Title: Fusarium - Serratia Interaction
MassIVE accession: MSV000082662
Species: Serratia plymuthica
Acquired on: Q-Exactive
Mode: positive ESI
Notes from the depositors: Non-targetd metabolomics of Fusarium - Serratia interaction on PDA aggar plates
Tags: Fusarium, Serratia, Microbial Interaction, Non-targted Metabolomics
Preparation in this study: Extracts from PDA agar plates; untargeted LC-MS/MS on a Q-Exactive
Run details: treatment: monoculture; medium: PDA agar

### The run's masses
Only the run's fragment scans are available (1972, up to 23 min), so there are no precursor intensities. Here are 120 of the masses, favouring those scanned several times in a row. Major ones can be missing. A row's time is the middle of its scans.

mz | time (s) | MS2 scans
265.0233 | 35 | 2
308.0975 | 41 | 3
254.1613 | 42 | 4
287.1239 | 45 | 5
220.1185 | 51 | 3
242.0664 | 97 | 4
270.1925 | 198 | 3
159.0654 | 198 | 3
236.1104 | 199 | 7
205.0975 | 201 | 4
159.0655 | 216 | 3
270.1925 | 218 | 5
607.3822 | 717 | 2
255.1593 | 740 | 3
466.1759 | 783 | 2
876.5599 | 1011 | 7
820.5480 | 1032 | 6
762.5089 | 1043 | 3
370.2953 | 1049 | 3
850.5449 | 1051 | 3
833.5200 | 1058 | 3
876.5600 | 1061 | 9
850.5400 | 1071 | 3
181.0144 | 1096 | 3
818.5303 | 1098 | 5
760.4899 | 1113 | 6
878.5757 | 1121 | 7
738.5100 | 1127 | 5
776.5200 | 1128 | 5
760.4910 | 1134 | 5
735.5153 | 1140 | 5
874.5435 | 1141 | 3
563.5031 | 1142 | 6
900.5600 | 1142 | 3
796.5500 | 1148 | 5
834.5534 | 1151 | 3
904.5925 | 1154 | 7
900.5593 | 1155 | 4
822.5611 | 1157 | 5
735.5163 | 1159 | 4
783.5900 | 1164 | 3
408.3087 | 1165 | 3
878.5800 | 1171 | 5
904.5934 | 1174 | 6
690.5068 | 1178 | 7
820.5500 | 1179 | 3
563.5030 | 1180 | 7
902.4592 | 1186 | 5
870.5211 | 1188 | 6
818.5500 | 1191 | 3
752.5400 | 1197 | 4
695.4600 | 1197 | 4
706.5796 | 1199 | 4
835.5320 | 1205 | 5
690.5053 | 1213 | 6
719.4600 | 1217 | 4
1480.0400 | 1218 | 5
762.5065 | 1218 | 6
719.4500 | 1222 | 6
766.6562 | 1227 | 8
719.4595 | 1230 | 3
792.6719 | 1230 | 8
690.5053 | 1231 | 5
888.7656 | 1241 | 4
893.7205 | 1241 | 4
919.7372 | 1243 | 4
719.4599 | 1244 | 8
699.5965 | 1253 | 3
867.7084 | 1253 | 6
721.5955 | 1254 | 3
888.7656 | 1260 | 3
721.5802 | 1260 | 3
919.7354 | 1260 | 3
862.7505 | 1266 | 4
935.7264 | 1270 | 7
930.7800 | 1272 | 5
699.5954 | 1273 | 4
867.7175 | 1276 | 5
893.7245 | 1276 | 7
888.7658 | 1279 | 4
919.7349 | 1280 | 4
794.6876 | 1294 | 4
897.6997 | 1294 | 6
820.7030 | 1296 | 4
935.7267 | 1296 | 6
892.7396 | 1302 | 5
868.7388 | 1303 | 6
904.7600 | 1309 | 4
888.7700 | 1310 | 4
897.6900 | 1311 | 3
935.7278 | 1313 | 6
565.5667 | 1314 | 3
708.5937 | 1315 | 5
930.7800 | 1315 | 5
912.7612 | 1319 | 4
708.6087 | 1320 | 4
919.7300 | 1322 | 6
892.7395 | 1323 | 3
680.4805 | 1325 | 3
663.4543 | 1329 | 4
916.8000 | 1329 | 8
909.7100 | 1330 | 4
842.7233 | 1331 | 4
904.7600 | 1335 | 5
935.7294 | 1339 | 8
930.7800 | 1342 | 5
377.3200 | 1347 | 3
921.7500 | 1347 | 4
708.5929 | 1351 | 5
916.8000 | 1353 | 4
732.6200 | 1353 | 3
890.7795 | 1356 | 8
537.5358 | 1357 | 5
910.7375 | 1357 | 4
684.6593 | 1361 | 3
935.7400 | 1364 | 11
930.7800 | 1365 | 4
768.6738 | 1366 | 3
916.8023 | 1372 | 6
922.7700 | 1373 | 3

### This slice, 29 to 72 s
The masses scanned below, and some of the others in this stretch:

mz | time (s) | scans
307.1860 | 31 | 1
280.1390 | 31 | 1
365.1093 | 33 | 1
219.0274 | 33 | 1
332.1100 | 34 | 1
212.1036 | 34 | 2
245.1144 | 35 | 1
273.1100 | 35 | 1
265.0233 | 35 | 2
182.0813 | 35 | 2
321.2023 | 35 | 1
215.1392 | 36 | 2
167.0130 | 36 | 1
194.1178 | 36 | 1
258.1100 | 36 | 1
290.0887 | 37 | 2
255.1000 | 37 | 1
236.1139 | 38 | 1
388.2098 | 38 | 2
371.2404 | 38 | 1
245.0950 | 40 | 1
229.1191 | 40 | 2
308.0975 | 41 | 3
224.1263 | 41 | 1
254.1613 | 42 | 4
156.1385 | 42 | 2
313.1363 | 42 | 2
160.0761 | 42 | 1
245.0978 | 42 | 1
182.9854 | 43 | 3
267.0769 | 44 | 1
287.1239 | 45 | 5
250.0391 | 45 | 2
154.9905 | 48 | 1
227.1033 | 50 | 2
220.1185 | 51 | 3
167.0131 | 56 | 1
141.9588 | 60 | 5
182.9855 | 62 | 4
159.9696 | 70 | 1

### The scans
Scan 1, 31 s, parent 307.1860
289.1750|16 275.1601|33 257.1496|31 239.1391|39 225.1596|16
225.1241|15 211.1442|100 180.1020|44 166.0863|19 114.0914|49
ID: C13H27N2O6+; most likely C13H26N2O6 as [M+H]+. No structure assigned. This scan alone may not settle the call. Confidence 0.80.
Fragment ions: 289.1750 = C13H25N2O5+ loss of H2O | 275.1601 = C12H23N2O5+ loss of CH4O | 257.1496 = C12H21N2O4+ | 239.1391 = C12H19N2O3+ | 225.1596 = C12H21N2O2+ | 225.1241 = C11H17N2O3+ | 211.1442 = C11H19N2O2+ | 180.1020 = C10H14NO2+ | 166.0863 = C9H12NO2+ | 114.0914 = C6H12NO+
Chance of each structure for C13H26N2O6 [M+H]+: 13% CC(=O)NCCCCCNCC(=O)C(O)C(O)C(O)CO (in silico) | 87% other

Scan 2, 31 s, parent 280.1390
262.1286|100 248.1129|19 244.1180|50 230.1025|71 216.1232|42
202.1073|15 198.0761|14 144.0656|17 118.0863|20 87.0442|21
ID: C11H22NO7+; most likely C11H21NO7 as [M+H]+. No structure assigned. Confidence 0.98. Likely class: Carboxylic acids and derivatives.
Fragment ions: 262.1286 = C11H20NO6+ loss of H2O | 248.1129 = C10H18NO6+ loss of CH4O | 244.1180 = C11H18NO5+ loss of 2 H2O | 230.1025 = C10H16NO5+ | 216.1232 = C10H18NO4+ loss of CH2O2 + H2O | 202.1073 = C9H16NO4+ loss of C2H6O3 | 198.0761 = C9H12NO4+ | 144.0656 = C6H10NO3+ | 118.0863 = C5H12NO2+ | 87.0442 = C4H7O2+
Chance of each structure for C11H21NO7 [M+H]+: 10% N-(1-Deoxy-1-fructosyl)valine, CC(C)C(NCC1(O)OC(CO)C(O)C1O)C(=O)O | 7% N-(1-deoxy-fructopyranos-1-yl)-valine betaine, CC(C)C(NCC1(O)OCC(O)C(O)C1O)C(=O)O | 5% CC(C)C(NCC(=O)C(O)C(O)C(O)CO)C(=O)O | 4% CC(C)C(NC(C=O)C(O)C(O)C(O)CO)C(=O)O | 74% other

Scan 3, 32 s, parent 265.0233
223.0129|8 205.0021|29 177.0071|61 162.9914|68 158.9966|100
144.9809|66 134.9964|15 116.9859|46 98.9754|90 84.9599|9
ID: Likely calcium adduct ion: CaC7H13O8+. Confidence 0.92.

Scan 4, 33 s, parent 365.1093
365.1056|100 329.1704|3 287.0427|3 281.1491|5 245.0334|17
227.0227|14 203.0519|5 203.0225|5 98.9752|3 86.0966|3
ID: Fragments with one fitting formula: 86.0966 C5H12N+. Often a marker: 86.0966 (leucine or isoleucine immonium); isomers are possible. Formula: undetermined. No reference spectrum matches.

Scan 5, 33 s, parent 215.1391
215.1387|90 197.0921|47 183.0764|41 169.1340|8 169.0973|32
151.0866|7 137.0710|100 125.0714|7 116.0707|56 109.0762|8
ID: C10H19N2O3+; most likely C10H18N2O3 as [M+H]+. No structure assigned. Confidence 0.81.
Fragment ions: 215.1387 = precursor | 169.1340 = C9H17N2O+ loss of CH2O2 | 169.0973 = C8H13N2O2+ loss of C2H6O | 151.0866 = C8H11N2O+ | 137.0710 = C7H9N2O+ | 125.0714 = C6H9N2O+ loss of C4H10O2 | 116.0707 = C5H10NO2+ loss of C5H9NO | 109.0762 = C6H9N2+

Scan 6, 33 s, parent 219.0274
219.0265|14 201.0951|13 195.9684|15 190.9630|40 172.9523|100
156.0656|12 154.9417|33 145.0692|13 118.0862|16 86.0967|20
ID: Fragments with one fitting formula: 156.0656 C7H10NO3+. Formula: undetermined. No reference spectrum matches.

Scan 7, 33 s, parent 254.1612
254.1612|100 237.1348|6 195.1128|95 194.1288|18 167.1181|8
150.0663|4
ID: [M+H]+ of C11H19N5O2; a weak lead is Verpacamide A, NC(N)=NCCCC1NC(=O)C2CCCN2C1=O or something close to it. Confidence 0.60. Likely class: Carboxylic acids and derivatives.
Fragment ions: 254.1612 = precursor | 237.1348 = C11H17N4O2+ loss of NH3 | 195.1128 = C10H15N2O2+ loss of CH5N3 | 194.1288 = C10H16N3O+ loss of CH4N2O | 167.1181 = C9H15N2O+ loss of C2H5N3O | 150.0663 = C7H8N3O+

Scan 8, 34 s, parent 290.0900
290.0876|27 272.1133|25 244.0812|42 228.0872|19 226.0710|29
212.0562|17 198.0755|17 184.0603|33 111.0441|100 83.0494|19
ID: Ion formula probably C11H16NO8+. Confidence 0.79.
Fragment ions: 290.0876 = precursor | 244.0812 = C10H14NO6+ loss of CH2O2 | 228.0872 = C10H14NO5+ loss of CH2O3 | 226.0710 = C10H12NO5+ loss of CH2O2 + H2O | 212.0562 = C9H10NO5+ loss of C2H6O3 | 198.0755 = C9H12NO4+ loss of C2H4O4 | 184.0603 = C8H10NO4+ | 111.0441 = C6H7O2+ | 83.0494 = C5H7O+

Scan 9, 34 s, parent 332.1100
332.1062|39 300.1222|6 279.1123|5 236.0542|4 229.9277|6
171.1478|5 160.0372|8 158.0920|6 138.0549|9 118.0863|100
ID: C15H19NNaO6+; most likely C15H19NO6 as [M+Na]+. No structure assigned. This scan alone may not settle the call. Confidence 0.72.
Fragment ions: 236.0542 = C9H11NNaO5+ loss of C6H8O | 160.0372 = C7H7NNaO2+ | 138.0549 = C7H8NO2+ | 118.0863 = C5H12NO2+

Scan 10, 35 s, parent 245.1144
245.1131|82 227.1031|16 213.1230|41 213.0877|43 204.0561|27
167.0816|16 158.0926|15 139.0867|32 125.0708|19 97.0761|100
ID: Ion formula probably C10H17N2O5+. This scan alone may not settle the call. Confidence 0.73.
Fragment ions: 245.1131 = precursor | 227.1031 = C10H15N2O4+ loss of H2O | 213.0877 = C9H13N2O4+ loss of CH4O | 167.0816 = C8H11N2O2+ loss of C2H6O3 | 139.0867 = C7H11N2O+ | 125.0708 = C6H9N2O+ | 97.0761 = C5H9N2+

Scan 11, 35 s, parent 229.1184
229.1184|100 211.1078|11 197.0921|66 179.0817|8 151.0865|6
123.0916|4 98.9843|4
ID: C10H17N2O4+; most likely C10H16N2O4 as [M+H]+. No structure assigned. Confidence 0.86.
Fragment ions: 229.1184 = precursor | 211.1078 = C10H15N2O3+ loss of H2O | 197.0921 = C9H13N2O3+ loss of CH4O | 179.0817 = C9H11N2O2+ | 151.0865 = C8H11N2O+ loss of C2H6O3 | 123.0916 = C7H11N2+

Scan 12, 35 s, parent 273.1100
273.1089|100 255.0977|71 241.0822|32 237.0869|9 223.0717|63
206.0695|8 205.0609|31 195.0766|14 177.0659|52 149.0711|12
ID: Ion formula probably C11H17N2O6+. Confidence 0.59.
Fragment ions: 273.1089 = precursor | 255.0977 = C11H15N2O5+ loss of H2O | 241.0822 = C10H13N2O5+ loss of CH4O | 237.0869 = C11H13N2O4+ loss of 2 H2O | 223.0717 = C10H11N2O4+ | 206.0695 = C10H10N2O3+• | 205.0609 = C10H9N2O3+ | 195.0766 = C9H11N2O3+ loss of C2H6O3 | 177.0659 = C9H9N2O2+ | 149.0711 = C8H9N2O+

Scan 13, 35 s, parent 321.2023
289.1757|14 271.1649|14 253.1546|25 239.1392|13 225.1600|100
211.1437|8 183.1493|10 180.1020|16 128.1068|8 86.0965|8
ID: C14H29N2O6+; most likely C14H28N2O6 as [M+H]+. No structure assigned. Confidence 0.92. Likely class: Organooxygen compounds.
Fragment ions: 289.1757 = C13H25N2O5+ loss of CH4O | 271.1649 = C13H23N2O4+ | 253.1546 = C13H21N2O3+ | 239.1392 = C12H19N2O3+ | 225.1600 = C12H21N2O2+ | 211.1437 = C11H19N2O2+ | 183.1493 = C10H19N2O+ | 128.1068 = C7H14NO+ | 86.0965 = C5H12N+

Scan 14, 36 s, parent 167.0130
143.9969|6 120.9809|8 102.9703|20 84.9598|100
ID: Reads as inorganic or metal-containing ion. Confidence 0.80.

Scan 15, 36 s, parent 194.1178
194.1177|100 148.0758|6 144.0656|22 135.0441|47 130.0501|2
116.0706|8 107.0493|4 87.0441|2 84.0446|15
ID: The ion is C11H16NO2+. Confidence 0.91.
Fragment ions: 194.1177 = precursor | 148.0758 = C9H10NO+ loss of C2H6O | 135.0441 = C8H7O2+ loss of C3H9N | 116.0706 = C5H10NO2+ loss of C6H6 | 107.0493 = C7H7O+ loss of C4H9NO | 87.0441 = C4H7O2+ | 84.0446 = C4H6NO+
Chance of each structure for C11H16NO2 [M]+: 34% (4-carboxyphenyl)methyl-trimethylazanium, C[N+](C)(C)Cc1ccc(C(=O)O)cc1 | 66% other

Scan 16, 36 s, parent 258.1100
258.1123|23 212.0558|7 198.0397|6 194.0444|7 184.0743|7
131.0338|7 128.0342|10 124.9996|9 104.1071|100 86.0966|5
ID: The ion is C8H21NO6P+. Confidence 0.99. Likely class: Glycerophospholipids.
Fragment ions: 258.1123 = precursor | 184.0743 = C5H15NO4P+ loss of C3H6O2 | 128.0342 = C5H6NO3+ | 124.9996 = C2H6O4P+ | 104.1071 = C5H14NO+ | 86.0966 = C5H12N+

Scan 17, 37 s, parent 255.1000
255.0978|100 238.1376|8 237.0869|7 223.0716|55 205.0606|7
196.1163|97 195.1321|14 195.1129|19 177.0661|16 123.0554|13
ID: Fragments with one fitting formula: 123.0554 C6H7N2O+. Formula: undetermined. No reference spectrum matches.

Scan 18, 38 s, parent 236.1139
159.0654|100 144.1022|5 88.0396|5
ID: [M+NH4]+ of C9H14O6; best candidate, uncertain: triacetin, CC(=O)OCC(COC(C)=O)OC(C)=O. Confidence 0.53.
Fragment ions: 159.0654 = C7H11O4+ loss of C2H7NO2
Chance of each structure for C9H14O6 [M+NH4]+: 53% triacetin, CC(=O)OCC(COC(C)=O)OC(C)=O | 4% [2-acetyloxy-2-(2-oxopropoxy)ethyl] acetate, CC(=O)COC(COC(C)=O)OC(C)=O | 4% 1,1-diacetyloxypropan-2-yl acetate, CC(=O)OC(C)C(OC(C)=O)OC(C)=O | 39% other

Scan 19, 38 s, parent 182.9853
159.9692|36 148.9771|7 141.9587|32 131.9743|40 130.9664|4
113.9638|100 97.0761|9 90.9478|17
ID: Reads as inorganic or metal-containing ion. Confidence 0.80.

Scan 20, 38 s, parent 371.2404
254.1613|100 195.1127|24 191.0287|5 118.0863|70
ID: Fragments with one fitting formula: 118.0863 C5H12NO2+. Formula: undetermined. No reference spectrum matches.

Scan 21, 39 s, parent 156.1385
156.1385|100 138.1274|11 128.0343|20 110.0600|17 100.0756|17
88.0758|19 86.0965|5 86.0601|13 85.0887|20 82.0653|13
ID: The ion is C9H18NO+. Confidence 0.99.
Fragment ions: 156.1385 = precursor | 138.1274 = C9H16N+ loss of H2O | 100.0756 = C5H10NO+ loss of C4H8 | 88.0758 = C4H10NO+ loss of C5H8 | 86.0965 = C5H12N+ loss of C4H6O | 86.0601 = C4H8NO+ loss of C5H10 | 82.0653 = C5H8N+ loss of C4H10O

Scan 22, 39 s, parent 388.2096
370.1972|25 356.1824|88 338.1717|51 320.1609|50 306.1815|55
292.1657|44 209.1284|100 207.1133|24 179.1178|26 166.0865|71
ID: Mass differences fit CH4O to 356.1824. Formula candidates: C17H30N3O7+, score 0.08. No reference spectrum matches.

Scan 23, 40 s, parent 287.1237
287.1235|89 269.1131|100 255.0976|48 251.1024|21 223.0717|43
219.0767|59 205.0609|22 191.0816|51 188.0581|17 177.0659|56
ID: C12H19N2O6+; most likely C12H18N2O6 as [M+H]+. No structure assigned. Confidence 0.98.
Fragment ions: 287.1235 = precursor | 269.1131 = C12H17N2O5+ loss of H2O | 255.0976 = C11H15N2O5+ loss of CH4O | 251.1024 = C12H15N2O4+ loss of 2 H2O | 223.0717 = C10H11N2O4+ | 219.0767 = C11H11N2O3+ | 205.0609 = C10H9N2O3+ | 191.0816 = C10H11N2O2+ | 188.0581 = C10H8N2O2+• | 177.0659 = C9H9N2O2+

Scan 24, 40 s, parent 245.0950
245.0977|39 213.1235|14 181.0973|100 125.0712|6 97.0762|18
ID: C10H17N2O3S+; most likely C10H16N2O3S as [M+H]+. No structure assigned. Confidence 0.95.
Fragment ions: 245.0977 = precursor | 213.1235 = C10H17N2O3+ loss of S | 181.0973 = C9H13N2O2+ loss of CH4OS | 125.0712 = C6H9N2O+ | 97.0762 = C5H9N2+
Chance of each structure for C10H16N2O3S [M+H]+: 29% Cyclo(L-Pro-OMet), C[S+]([O-])CCC1NC(=O)C2CCCN2C1=O | 71% other

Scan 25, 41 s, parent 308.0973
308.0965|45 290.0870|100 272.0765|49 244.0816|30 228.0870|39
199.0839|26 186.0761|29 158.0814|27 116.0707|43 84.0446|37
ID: The ion is C11H18NO9+. Confidence 0.99.
Fragment ions: 308.0965 = precursor | 290.0870 = C11H16NO8+ loss of H2O | 272.0765 = C11H14NO7+ loss of 2 H2O | 244.0816 = C10H14NO6+ loss of CH2O2 + H2O | 228.0870 = C10H14NO5+ loss of CH4O4 | 199.0839 = C9H13NO4+• | 186.0761 = C8H12NO4+ | 158.0814 = C7H12NO3+ | 116.0707 = C5H10NO2+ | 84.0446 = C4H6NO+

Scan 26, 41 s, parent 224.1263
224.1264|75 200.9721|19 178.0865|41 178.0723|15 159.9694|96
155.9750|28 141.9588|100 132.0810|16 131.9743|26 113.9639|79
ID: Reads as inorganic or metal-containing ion. Confidence 0.80.

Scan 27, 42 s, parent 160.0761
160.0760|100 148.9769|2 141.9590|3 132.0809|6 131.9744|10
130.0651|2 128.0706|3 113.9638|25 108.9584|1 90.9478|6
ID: Mass differences fit CO to 132.0809. Fragments with one fitting formula: 132.0809 C9H10N+, 130.0651 C9H8N+. Formula: undetermined. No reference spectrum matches.

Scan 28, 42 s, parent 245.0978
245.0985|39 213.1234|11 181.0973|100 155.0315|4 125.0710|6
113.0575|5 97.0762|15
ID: Formula: undetermined. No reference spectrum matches.

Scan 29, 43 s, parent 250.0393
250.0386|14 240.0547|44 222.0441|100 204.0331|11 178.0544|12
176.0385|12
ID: Likely calcium adduct ion: CaC10H12NO4+. Confidence 0.94.

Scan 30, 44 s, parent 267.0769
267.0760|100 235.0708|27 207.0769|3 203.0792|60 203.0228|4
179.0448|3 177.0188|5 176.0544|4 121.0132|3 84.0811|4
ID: Comes out with scan 24, and together they fit one molecule, C10H16N2O3S, as [M+H]+ there and [M+Na]+ here. So this ion is probably C10H16N2NaO3S+.
Fragment ions: 267.0760 = precursor | 203.0792 = C9H12N2NaO2+ loss of CH4OS | 84.0811 = C5H10N+

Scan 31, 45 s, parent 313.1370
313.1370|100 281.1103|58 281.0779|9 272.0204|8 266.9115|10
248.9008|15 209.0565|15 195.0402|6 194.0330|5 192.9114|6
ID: Mass differences fit CH4O to 281.1103. Formula candidates: C18H21N2OS+, score 0.13. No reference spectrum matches.

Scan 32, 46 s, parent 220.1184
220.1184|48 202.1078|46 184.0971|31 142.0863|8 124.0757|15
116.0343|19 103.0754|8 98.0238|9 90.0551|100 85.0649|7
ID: C9H18NO5+; most likely C9H17NO5 as [M+H]+. No structure assigned. Confidence 0.97.
Fragment ions: 220.1184 = precursor | 202.1078 = C9H16NO4+ loss of H2O | 184.0971 = C9H14NO3+ loss of 2 H2O | 142.0863 = C7H12NO2+ loss of C2H6O3 | 124.0757 = C7H10NO+ | 116.0343 = C4H6NO3+ | 103.0754 = C5H11O2+ | 98.0238 = C4H4NO2+ | 90.0551 = C3H8NO2+ | 85.0649 = C5H9O+
Chance of each structure for C9H17NO5 [M+H]+: 42% pantothenic acid, CC(C)(CO)C(O)C(=O)NCCC(=O)O | 58% other

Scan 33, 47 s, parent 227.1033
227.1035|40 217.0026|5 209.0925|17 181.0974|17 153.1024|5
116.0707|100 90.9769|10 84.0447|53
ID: C10H15N2O4+; most likely C10H14N2O4 as [M+H]+. No structure assigned. Confidence 0.87. Likely class: Carboxylic acids and derivatives.
Fragment ions: 227.1035 = precursor | 209.0925 = C10H13N2O3+ loss of H2O | 181.0974 = C9H13N2O2+ loss of CH2O2 | 153.1024 = C8H13N2O+ loss of C2H2O3 | 116.0707 = C5H10NO2+ | 84.0447 = C4H6NO+
Chance of each structure for C10H14N2O4 [M+H]+: 26% PyroGlu-Pro, O=C1CCC(C(=O)N2CCCC2C(=O)O)N1 | 5% CC1=NC(C(=O)N2CCCC2C(=O)O)CO1 | 3% Cyclo(Pro-Glu), O=C(O)CCC1NC(=O)C2CCCN2C1=O | 66% other

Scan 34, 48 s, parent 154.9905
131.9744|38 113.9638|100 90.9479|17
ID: Reads as inorganic or metal-containing ion. Confidence 0.80.

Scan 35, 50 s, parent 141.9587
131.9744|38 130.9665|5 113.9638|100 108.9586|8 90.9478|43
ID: Reads as inorganic or metal-containing ion. Confidence 0.80.

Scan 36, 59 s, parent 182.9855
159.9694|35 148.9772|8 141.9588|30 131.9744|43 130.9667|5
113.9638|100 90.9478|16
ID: Reads as inorganic or metal-containing ion. Confidence 0.80.

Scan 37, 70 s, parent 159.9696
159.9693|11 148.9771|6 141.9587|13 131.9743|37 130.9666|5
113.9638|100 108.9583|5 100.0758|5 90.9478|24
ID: Reads as inorganic or metal-containing ion. Confidence 0.80.

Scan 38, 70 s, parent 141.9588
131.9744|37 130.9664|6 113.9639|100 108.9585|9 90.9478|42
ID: Reads as inorganic or metal-containing ion. Confidence 0.80.

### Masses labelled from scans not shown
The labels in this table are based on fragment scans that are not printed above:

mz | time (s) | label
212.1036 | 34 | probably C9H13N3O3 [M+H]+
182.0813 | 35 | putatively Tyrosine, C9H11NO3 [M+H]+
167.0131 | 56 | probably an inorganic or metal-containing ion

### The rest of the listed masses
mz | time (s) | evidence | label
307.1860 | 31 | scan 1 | probably C13H26N2O6 [M+H]+
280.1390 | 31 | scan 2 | probably C11H21NO7 [M+H]+
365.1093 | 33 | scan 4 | no label
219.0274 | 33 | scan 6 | no label
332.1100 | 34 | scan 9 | probably C15H19NO6 [M+Na]+
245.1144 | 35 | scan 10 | tentatively C10H17N2O5+
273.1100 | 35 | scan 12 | tentatively C11H17N2O6+
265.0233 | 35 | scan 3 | probably a calcium adduct ion
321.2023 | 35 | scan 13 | probably C14H28N2O6 [M+H]+
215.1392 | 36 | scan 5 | probably C10H18N2O3 [M+H]+
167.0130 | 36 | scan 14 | probably an inorganic or metal-containing ion
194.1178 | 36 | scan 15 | C11H16NO2+
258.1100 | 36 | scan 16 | C8H21NO6P+
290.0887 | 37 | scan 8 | tentatively C11H16NO8+
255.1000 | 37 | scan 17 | no label
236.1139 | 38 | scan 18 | tentatively triacetin, C9H14O6 [M+NH4]+
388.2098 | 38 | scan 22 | no label
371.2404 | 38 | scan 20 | no label
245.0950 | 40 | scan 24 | probably C10H16N2O3S [M+H]+
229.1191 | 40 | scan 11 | probably C10H16N2O4 [M+H]+
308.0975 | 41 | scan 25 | C11H18NO9+
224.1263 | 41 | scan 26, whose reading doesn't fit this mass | no label
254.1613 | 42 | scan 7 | tentatively Verpacamide A or an isomer, C11H19N5O2 [M+H]+
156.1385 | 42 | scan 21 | C9H18NO+
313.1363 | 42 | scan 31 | no label
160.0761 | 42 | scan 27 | no label
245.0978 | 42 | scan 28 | no label
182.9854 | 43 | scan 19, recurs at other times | probably an inorganic or metal-containing ion (perhaps background, or a peak's tail)
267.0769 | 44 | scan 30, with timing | probably [M+Na]+ of the molecule that gives 245.0950 (C10H16N2O3S)
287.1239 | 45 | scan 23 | probably C12H18N2O6 [M+H]+
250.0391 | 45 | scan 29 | probably a calcium adduct ion
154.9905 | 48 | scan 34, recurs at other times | probably an inorganic or metal-containing ion (perhaps background, or a peak's tail)
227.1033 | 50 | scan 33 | probably C10H14N2O4 [M+H]+
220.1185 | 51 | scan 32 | probably C9H17NO5 [M+H]+
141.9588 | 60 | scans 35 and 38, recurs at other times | probably an inorganic or metal-containing ion (perhaps background, or a peak's tail)
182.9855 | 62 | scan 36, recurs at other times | probably an inorganic or metal-containing ion (perhaps background, or a peak's tail)
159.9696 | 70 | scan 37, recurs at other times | probably an inorganic or metal-containing ion (perhaps background, or a peak's tail)

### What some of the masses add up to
- At 40 s, 2 masses probably come from one molecule, C10H16N2O3S: 245.0950 [M+H]+ and 267.0769 [M+Na]+.